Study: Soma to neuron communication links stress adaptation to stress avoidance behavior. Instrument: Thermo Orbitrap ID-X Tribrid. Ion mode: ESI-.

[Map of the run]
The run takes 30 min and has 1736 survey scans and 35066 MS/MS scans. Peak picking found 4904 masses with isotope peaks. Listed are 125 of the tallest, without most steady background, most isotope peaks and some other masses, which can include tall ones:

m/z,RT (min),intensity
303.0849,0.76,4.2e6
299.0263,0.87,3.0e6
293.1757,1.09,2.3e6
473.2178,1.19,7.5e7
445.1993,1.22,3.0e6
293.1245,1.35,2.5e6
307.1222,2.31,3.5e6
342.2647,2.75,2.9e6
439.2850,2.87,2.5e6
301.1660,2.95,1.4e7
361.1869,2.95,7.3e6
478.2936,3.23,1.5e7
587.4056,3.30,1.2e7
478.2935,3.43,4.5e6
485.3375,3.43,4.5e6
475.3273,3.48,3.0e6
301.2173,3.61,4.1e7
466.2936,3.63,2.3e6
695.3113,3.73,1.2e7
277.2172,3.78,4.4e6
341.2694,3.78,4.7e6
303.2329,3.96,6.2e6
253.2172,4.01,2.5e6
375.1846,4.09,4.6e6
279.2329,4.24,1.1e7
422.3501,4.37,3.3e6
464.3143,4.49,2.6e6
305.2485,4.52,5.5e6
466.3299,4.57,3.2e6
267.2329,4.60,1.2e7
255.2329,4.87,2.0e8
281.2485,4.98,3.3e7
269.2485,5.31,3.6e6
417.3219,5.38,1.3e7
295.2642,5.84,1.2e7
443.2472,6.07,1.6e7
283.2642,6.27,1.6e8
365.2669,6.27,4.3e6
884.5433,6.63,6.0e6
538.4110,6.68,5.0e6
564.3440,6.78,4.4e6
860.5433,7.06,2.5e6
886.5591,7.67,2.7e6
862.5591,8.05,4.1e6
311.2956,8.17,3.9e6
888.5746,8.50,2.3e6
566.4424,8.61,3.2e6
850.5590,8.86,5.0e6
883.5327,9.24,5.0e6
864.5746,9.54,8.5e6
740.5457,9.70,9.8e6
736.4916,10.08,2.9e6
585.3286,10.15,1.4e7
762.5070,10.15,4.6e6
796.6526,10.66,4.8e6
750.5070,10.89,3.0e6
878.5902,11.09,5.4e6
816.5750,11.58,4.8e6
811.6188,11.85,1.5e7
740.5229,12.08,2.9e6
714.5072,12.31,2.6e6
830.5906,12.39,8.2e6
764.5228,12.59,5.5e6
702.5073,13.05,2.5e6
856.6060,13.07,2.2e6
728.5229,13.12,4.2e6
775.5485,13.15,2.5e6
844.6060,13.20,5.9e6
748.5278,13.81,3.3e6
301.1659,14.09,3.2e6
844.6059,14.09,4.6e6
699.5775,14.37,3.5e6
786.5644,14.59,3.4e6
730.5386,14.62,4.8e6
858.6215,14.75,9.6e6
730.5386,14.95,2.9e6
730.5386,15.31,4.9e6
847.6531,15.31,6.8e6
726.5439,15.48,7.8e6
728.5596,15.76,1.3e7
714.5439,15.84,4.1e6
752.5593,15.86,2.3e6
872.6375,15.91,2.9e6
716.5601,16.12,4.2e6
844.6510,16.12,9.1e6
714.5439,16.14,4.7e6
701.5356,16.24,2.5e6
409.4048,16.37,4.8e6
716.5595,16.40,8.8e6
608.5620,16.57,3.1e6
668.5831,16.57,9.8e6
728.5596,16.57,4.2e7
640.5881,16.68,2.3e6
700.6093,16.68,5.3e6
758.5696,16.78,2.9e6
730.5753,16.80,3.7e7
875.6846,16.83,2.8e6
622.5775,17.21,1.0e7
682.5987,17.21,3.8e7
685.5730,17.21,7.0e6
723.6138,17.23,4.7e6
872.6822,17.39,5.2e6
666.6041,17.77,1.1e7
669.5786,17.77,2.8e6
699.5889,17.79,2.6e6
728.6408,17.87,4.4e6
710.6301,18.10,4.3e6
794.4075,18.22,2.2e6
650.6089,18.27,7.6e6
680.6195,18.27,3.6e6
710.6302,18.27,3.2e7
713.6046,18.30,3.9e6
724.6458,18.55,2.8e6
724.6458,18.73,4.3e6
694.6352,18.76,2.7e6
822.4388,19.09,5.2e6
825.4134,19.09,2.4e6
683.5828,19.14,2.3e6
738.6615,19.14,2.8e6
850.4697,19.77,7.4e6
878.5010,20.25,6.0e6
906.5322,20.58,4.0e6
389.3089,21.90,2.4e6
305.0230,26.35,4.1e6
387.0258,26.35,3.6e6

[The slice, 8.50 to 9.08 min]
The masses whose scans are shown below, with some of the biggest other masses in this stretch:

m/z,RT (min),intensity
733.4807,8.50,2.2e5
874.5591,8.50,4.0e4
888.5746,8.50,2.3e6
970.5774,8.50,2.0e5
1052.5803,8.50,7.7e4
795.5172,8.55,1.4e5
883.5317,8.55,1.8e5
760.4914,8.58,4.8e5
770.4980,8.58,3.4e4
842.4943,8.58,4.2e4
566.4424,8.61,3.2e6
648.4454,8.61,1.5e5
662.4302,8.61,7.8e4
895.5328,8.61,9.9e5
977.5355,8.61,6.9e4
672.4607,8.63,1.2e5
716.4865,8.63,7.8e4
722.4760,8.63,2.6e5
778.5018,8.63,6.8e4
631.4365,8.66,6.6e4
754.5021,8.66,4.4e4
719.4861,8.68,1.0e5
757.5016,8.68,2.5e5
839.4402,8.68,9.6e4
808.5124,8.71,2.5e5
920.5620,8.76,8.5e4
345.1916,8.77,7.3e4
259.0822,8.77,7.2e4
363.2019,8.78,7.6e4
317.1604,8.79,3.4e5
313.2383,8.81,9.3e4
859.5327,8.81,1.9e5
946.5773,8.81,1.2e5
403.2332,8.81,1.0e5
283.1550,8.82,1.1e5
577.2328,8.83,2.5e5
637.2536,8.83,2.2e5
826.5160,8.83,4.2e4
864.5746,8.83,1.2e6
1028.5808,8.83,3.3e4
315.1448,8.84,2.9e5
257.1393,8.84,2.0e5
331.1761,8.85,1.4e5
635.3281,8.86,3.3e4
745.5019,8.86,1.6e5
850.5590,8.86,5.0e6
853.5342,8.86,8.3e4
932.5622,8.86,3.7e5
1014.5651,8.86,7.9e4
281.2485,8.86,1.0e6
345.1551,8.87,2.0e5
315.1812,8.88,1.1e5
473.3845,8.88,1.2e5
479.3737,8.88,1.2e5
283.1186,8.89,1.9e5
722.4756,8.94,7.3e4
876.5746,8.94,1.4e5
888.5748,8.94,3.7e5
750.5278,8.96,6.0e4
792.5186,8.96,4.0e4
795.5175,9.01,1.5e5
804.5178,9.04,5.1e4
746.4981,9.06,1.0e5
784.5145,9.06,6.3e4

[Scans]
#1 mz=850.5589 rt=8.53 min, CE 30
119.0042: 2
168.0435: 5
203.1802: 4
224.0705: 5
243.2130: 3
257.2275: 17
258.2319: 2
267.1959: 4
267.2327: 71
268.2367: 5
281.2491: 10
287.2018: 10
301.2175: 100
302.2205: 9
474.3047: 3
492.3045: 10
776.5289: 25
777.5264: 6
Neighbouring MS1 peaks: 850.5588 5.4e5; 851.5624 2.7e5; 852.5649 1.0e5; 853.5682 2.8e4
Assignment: Ion C47H81NO10P-, likely [M+CH3COO]- of C45H78NO8P; structure open. Likely class: Glycerophospholipids.
Peaks: m/z 168.0435 C4H11NO4P- | m/z 257.2275 C19H29- | m/z 267.2327 C17H31O2- | m/z 281.2491 C18H33O2- | m/z 287.2018 C19H27O2- | m/z 301.2175 C20H29O2-

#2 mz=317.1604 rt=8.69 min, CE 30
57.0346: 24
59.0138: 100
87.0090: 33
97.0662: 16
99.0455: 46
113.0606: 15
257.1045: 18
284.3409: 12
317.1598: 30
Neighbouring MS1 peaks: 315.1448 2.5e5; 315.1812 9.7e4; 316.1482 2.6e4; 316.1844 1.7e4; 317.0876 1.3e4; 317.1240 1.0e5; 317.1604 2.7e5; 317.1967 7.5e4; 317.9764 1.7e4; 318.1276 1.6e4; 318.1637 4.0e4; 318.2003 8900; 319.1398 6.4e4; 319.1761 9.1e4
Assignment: The ion is C15H25O7-.
Peaks: m/z 57.0346 C3H5O- | m/z 59.0138 C2H3O2- | m/z 87.0090 C3H3O3- | m/z 97.0662 C6H9O- | m/z 99.0455 C5H7O2- | m/z 113.0606 C6H9O2- | m/z 317.1598 precursor

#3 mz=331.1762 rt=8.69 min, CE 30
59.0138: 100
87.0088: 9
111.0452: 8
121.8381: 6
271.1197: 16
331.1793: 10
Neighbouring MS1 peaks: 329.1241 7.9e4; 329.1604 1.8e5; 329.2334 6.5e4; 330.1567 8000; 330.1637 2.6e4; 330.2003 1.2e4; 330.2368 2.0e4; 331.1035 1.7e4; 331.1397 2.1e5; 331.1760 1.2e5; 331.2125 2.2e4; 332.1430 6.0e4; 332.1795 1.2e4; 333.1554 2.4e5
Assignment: The ion is C16H27O7-.
Peaks: m/z 59.0138 C2H3O2- | m/z 87.0088 C3H3O3- | m/z 111.0452 C6H7O2- | m/z 271.1197 C13H19O6- | m/z 331.1793 precursor

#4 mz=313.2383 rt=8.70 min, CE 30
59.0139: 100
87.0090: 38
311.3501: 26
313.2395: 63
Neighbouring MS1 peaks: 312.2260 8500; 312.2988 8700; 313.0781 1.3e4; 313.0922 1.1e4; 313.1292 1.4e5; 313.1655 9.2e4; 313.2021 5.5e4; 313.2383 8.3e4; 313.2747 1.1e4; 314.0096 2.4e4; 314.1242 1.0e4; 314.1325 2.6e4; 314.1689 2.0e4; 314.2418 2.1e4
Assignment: The ion is C18H33O4-.
Peaks: m/z 59.0139 C2H3O2- | m/z 87.0090 C3H3O3- | m/z 313.2395 precursor

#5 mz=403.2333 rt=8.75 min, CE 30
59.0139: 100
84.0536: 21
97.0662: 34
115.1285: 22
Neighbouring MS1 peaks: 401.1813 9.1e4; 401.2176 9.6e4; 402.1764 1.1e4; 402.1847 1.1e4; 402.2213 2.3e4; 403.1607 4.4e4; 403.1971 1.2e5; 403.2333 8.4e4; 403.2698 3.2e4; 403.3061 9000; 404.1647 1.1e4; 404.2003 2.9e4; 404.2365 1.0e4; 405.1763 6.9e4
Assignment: The ion is C20H35O8-.
Peaks: m/z 59.0139 C2H3O2- | m/z 97.0662 C6H9O-

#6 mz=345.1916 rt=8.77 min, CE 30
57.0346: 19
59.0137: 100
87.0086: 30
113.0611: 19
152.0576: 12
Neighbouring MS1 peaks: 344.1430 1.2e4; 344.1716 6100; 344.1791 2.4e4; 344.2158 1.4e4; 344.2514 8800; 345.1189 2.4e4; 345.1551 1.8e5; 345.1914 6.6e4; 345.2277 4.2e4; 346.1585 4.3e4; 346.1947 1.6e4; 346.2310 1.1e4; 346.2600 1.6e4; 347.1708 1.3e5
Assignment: The ion is C17H29O7-.
Peaks: m/z 57.0346 C3H5O- | m/z 59.0137 C2H3O2- | m/z 87.0086 C3H3O3- | m/z 113.0611 C6H9O2-

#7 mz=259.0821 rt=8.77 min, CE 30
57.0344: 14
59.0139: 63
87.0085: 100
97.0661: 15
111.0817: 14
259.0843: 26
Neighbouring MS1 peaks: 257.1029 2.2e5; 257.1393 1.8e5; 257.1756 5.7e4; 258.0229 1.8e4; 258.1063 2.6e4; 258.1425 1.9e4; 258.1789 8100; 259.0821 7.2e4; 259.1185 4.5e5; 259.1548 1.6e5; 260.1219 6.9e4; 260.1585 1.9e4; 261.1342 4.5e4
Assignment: The ion is C11H15O7-.
Peaks: m/z 57.0344 C3H5O- | m/z 59.0139 C2H3O2- | m/z 87.0085 C3H3O3- | m/z 97.0661 C6H9O- | m/z 111.0817 C7H11O- | m/z 259.0843 precursor

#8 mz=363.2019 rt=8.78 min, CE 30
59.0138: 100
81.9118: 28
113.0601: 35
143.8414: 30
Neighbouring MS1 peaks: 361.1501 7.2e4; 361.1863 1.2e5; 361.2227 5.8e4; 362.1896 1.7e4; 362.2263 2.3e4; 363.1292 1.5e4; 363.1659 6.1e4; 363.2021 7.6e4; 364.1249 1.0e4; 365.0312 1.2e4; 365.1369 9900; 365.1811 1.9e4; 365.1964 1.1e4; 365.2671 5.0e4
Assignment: The ion is C17H31O8-.
Peaks: m/z 59.0138 C2H3O2- | m/z 113.0601 C6H9O2-

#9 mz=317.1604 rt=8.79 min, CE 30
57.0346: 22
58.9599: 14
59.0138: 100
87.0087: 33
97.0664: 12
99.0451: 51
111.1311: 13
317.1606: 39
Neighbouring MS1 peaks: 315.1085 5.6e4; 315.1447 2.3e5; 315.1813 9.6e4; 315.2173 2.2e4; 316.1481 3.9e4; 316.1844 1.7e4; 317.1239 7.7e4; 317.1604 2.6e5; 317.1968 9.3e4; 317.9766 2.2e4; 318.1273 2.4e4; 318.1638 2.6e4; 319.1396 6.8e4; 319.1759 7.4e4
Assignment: The ion is C15H25O7-.
Peaks: m/z 57.0346 C3H5O- | m/z 59.0138 C2H3O2- | m/z 87.0087 C3H3O3- | m/z 97.0664 C6H9O- | m/z 99.0451 C5H7O2- | m/z 317.1606 precursor

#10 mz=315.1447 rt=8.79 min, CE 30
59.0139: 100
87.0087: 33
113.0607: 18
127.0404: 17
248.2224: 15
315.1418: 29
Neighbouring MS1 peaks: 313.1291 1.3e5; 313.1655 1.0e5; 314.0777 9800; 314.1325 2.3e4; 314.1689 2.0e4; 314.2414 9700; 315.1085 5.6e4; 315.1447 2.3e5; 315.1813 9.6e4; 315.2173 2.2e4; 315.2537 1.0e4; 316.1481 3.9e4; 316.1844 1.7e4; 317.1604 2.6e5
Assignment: Best ion formula, uncertain: C15H23O7-.
Peaks: m/z 59.0139 C2H3O2- | m/z 87.0087 C3H3O3- | m/z 113.0607 C6H9O2- | m/z 127.0404 C6H7O3- | m/z 315.1418 precursor

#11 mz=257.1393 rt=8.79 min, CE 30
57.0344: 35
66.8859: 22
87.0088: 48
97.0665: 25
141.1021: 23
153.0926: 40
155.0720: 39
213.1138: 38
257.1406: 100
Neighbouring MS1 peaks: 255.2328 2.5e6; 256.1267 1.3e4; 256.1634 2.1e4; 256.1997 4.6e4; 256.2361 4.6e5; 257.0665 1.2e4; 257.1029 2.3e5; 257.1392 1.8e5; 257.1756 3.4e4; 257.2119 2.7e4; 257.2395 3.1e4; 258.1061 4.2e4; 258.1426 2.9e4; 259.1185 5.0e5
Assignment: The ion is C13H21O5-.
Peaks: m/z 57.0344 C3H5O- | m/z 87.0088 C3H3O3- | m/z 97.0665 C6H9O- | m/z 153.0926 C9H13O2- | m/z 155.0720 C8H11O3- | m/z 213.1138 C11H17O4- | m/z 257.1406 precursor

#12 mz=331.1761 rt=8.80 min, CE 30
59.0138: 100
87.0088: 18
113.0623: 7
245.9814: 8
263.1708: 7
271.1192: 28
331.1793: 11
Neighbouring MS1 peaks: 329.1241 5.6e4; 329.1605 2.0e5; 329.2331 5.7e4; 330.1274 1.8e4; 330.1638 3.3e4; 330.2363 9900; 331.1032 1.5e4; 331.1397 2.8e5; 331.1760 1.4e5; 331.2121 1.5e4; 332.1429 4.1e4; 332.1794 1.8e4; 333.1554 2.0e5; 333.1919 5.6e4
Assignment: The ion is C16H27O7-.
Peaks: m/z 59.0138 C2H3O2- | m/z 87.0088 C3H3O3- | m/z 271.1192 C13H19O6- | m/z 331.1793 precursor

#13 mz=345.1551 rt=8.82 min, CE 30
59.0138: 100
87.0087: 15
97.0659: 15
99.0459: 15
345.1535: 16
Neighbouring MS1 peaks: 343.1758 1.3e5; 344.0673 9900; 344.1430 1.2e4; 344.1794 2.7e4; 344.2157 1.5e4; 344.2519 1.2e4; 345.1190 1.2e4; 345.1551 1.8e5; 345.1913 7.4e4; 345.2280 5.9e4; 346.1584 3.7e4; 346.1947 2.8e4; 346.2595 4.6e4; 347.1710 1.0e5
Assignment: The ion is C16H25O8-.
Peaks: m/z 59.0138 C2H3O2- | m/z 87.0087 C3H3O3- | m/z 97.0659 C6H9O- | m/z 99.0459 C5H7O2- | m/z 345.1535 precursor

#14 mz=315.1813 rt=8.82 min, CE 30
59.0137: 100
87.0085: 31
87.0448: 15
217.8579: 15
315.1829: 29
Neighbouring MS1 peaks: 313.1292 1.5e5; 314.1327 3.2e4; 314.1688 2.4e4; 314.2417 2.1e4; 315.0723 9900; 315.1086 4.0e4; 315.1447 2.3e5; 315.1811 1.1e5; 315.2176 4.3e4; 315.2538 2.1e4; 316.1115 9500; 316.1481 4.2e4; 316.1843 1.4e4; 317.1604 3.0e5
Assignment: The ion is C16H27O6-.
Peaks: m/z 59.0137 C2H3O2- | m/z 87.0085 C3H3O3- | m/z 87.0448 C4H7O2- | m/z 315.1829 precursor

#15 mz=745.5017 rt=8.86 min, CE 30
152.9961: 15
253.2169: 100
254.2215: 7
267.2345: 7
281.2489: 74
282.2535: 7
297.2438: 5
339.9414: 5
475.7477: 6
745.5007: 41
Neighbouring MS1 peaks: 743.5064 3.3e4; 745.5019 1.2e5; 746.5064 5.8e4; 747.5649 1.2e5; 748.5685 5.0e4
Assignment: PG 16:1_18:1, C40H75O10P, [M-H]-; phosphatidylglycerol (or its isomer BMP) by its class-specific fragments. Double-bond positions are not determined.
Peaks: m/z 152.9961 C3H6O5P- | m/z 253.2169 C16H29O2- | m/z 281.2489 C18H33O2- | m/z 297.2438 C18H33O3- | m/z 745.5007 precursor

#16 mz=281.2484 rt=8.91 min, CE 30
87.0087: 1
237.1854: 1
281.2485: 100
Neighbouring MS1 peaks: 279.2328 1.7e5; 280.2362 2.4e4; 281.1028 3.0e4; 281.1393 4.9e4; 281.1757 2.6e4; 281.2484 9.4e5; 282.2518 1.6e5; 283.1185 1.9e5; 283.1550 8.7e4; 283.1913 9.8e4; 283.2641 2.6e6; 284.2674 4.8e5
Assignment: The ion is C18H33O2-. This ion alone may not settle the call.
Peaks: m/z 237.1854 C15H25O2- | m/z 281.2485 precursor

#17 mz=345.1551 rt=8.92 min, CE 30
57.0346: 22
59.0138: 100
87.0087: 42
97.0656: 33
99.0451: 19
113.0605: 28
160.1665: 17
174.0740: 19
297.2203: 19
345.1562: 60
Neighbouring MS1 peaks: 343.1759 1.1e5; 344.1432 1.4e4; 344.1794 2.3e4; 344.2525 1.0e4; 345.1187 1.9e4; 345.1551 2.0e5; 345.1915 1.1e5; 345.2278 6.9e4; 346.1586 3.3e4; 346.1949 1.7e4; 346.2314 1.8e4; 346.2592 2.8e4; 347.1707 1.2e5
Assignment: The ion is C16H25O8-.
Peaks: m/z 57.0346 C3H5O- | m/z 59.0138 C2H3O2- | m/z 87.0087 C3H3O3- | m/z 97.0656 C6H9O- | m/z 99.0451 C5H7O2- | m/z 113.0605 C6H9O2- | m/z 345.1562 precursor

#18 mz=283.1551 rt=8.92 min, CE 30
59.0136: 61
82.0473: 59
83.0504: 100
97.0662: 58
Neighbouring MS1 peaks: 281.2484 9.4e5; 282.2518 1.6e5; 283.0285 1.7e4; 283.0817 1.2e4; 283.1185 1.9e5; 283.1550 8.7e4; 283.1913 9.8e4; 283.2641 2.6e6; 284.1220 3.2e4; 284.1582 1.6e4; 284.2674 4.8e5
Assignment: The ion is C15H23O5-.
Peaks: m/z 59.0136 C2H3O2- | m/z 83.0504 C5H7O- | m/z 97.0662 C6H9O-

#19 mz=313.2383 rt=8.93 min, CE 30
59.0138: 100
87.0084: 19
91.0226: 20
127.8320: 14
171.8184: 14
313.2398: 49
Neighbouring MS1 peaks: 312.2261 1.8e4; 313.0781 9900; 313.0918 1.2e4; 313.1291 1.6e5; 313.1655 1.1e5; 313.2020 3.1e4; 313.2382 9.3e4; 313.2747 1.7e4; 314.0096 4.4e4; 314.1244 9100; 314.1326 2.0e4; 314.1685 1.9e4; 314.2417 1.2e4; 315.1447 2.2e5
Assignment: The ion is C18H33O4-.
Peaks: m/z 59.0138 C2H3O2- | m/z 87.0084 C3H3O3- | m/z 313.2398 precursor

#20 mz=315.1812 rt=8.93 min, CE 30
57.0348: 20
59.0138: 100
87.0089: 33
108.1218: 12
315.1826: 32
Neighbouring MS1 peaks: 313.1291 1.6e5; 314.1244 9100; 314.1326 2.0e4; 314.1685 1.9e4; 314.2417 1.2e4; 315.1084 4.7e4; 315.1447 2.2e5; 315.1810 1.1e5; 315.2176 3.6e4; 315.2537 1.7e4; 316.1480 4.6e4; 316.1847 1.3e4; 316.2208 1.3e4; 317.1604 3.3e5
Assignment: The ion is C16H27O6-.
Peaks: m/z 57.0348 C3H5O- | m/z 59.0138 C2H3O2- | m/z 87.0089 C3H3O3- | m/z 315.1826 precursor

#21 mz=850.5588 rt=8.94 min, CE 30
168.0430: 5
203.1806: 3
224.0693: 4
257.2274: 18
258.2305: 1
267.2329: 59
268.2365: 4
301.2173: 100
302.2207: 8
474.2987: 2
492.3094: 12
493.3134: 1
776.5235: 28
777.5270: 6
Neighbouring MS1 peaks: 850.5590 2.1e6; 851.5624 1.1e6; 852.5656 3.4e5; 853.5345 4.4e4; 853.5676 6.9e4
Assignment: Lipid: PC 17:1_20:5 (C45H78NO8P, [M+CH3COO]-). Double-bond positions are not determined.
Peaks: m/z 168.0430 C4H11NO4P- | m/z 224.0693 C7H15NO5P- | m/z 257.2274 C19H29- | m/z 267.2329 C17H31O2- | m/z 301.2173 C20H29O2- | m/z 492.3094 C24H47NO7P- | m/z 776.5235 C44H75NO8P-

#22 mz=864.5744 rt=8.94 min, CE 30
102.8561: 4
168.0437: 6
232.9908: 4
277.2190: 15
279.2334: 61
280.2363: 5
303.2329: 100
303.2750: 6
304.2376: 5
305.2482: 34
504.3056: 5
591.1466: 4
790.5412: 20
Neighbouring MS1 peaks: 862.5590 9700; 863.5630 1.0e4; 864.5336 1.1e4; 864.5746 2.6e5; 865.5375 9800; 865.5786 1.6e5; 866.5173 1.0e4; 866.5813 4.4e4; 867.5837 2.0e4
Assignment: PC 18:2_20:4, C46H80NO8P, [M+CH3COO]-; phosphatidylcholine by its class-specific fragments.
Peaks: m/z 168.0437 C4H11NO4P- | m/z 279.2334 C18H31O2- | m/z 303.2329 C20H31O2- | m/z 305.2482 C20H33O2- | m/z 790.5412 C45H77NO8P-

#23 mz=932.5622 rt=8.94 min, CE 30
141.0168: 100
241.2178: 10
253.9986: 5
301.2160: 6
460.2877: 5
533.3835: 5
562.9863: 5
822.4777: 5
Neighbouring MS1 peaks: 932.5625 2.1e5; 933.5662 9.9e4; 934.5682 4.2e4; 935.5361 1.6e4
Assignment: The ion is C49H84NNaO12P-. This ion alone may not settle the call.
Peaks: m/z 141.0168 C4H6NaO4- | m/z 241.2178 C15H29O2- | m/z 253.9986 C11H6NNaO3P-

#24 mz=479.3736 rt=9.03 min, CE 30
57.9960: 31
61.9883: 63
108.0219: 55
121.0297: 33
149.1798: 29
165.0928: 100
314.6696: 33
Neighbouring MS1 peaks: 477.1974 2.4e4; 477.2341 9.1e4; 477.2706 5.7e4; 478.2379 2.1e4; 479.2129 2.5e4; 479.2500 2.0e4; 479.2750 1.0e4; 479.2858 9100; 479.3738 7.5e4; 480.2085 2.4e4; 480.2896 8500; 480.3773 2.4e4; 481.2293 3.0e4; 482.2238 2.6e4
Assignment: The ion is C29H51O5-. This scan alone may not settle the call.
Peaks: m/z 108.0219 C6H4O2-• | m/z 121.0297 C7H5O2- | m/z 165.0928 C10H13O2-

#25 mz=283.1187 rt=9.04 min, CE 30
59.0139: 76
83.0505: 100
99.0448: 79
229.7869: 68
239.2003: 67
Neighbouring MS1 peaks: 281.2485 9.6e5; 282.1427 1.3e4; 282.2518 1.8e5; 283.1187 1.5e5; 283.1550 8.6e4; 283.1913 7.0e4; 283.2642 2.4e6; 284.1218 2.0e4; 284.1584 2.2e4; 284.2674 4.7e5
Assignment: Best ion formula, uncertain: C14H19O6-. The spectrum may be mixed.
Peaks: m/z 59.0139 C2H3O2- | m/z 83.0505 C5H7O- | m/z 99.0448 C5H7O2-

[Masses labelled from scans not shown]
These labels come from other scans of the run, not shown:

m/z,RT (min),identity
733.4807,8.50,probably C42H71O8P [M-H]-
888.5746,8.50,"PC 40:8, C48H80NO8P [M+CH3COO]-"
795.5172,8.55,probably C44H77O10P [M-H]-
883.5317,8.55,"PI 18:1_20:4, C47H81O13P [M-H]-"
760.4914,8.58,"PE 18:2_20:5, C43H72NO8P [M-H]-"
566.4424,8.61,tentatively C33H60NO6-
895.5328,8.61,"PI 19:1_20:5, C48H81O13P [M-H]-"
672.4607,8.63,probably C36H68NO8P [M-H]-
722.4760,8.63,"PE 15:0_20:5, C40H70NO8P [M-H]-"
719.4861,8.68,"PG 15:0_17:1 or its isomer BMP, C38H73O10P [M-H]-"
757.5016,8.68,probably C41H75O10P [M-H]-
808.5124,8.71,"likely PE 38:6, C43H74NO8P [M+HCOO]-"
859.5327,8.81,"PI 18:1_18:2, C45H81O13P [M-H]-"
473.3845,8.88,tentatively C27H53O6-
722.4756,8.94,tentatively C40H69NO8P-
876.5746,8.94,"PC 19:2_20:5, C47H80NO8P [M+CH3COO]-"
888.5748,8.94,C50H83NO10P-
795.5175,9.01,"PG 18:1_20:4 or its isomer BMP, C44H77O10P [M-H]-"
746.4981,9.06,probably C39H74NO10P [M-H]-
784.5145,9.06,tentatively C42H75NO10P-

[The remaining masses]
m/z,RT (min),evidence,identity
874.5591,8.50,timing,probably [M+HCOO]- of the molecule that gives 888.5746 (PC 40:8)
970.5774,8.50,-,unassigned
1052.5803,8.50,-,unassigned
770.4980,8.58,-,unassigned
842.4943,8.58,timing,probably [M-H+CH3COONa]- of the molecule that gives 760.4914 (PE 18:2_20:5)
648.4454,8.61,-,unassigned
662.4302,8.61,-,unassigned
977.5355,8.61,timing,probably [M-H+CH3COONa]- of the molecule that gives 895.5328 (PI 19:1_20:5)
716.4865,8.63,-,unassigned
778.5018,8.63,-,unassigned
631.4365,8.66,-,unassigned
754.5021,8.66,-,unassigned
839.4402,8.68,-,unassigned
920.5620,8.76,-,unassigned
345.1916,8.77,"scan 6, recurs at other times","C17H29O7- (perhaps background, or a peak's tail)"
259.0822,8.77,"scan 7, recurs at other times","C11H15O7- (perhaps background, or a peak's tail)"
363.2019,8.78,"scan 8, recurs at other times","C17H31O8- (perhaps background, or a peak's tail)"
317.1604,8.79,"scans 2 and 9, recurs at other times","C15H25O7- (perhaps background, or a peak's tail)"
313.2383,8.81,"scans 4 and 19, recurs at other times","C18H33O4- (perhaps background, or a peak's tail)"
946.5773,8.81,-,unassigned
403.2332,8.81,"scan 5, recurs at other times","C20H35O8- (perhaps background, or a peak's tail)"
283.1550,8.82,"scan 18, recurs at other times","C15H23O5- (perhaps background, or a peak's tail)"
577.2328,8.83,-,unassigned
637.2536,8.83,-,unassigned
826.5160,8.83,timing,probably [M+Cl]- of the molecule that gives 850.5590 (PC 17:1_20:5)
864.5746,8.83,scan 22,"PC 18:2_20:4, C46H80NO8P [M+CH3COO]-"
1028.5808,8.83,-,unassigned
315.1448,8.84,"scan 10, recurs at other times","tentatively C15H23O7- (perhaps background, or a peak's tail)"
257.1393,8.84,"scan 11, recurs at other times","C13H21O5- (perhaps background, or a peak's tail)"
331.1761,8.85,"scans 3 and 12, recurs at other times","C16H27O7- (perhaps background, or a peak's tail)"
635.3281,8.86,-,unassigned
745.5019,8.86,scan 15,"PG 16:1_18:1 or its isomer BMP, C40H75O10P [M-H]-"
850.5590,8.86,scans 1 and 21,"PC 17:1_20:5, C45H78NO8P [M+CH3COO]-"
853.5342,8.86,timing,probably [M+NO3]- of the molecule that gives 850.5590 (PC 17:1_20:5)
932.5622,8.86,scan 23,probably C49H84NNaO12P-
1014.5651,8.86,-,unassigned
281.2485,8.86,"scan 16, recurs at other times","probably C18H33O2- (perhaps background, or a peak's tail)"
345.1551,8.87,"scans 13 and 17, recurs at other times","C16H25O8- (perhaps background, or a peak's tail)"
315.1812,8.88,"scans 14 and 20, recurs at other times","C16H27O6- (perhaps background, or a peak's tail)"
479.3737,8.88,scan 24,probably C29H51O5-
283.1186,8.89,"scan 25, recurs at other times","tentatively C14H19O6- (the spectrum may be mixed) (perhaps background, or a peak's tail)"
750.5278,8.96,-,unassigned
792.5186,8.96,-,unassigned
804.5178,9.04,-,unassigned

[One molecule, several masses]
- At 8.50 min, 2 masses probably come from one molecule, PC 40:8 (C48H80NO8P): 888.5746 [M+CH3COO]- and 874.5591 [M+HCOO]-.
- At 8.58 min, 2 masses probably come from one molecule, PE 18:2_20:5 (C43H72NO8P): 760.4914 [M-H]- and 842.4943 [M-H+CH3COONa]-.
- At 8.61 min, 2 masses probably come from one molecule, PI 19:1_20:5 (C48H81O13P): 895.5328 [M-H]- and 977.5355 [M-H+CH3COONa]-.
- At 8.86 min, 3 masses probably come from one molecule, PC 17:1_20:5 (C45H78NO8P): 850.5590 [M+CH3COO]-, 826.5160 [M+Cl]- and 853.5342 [M+NO3]-.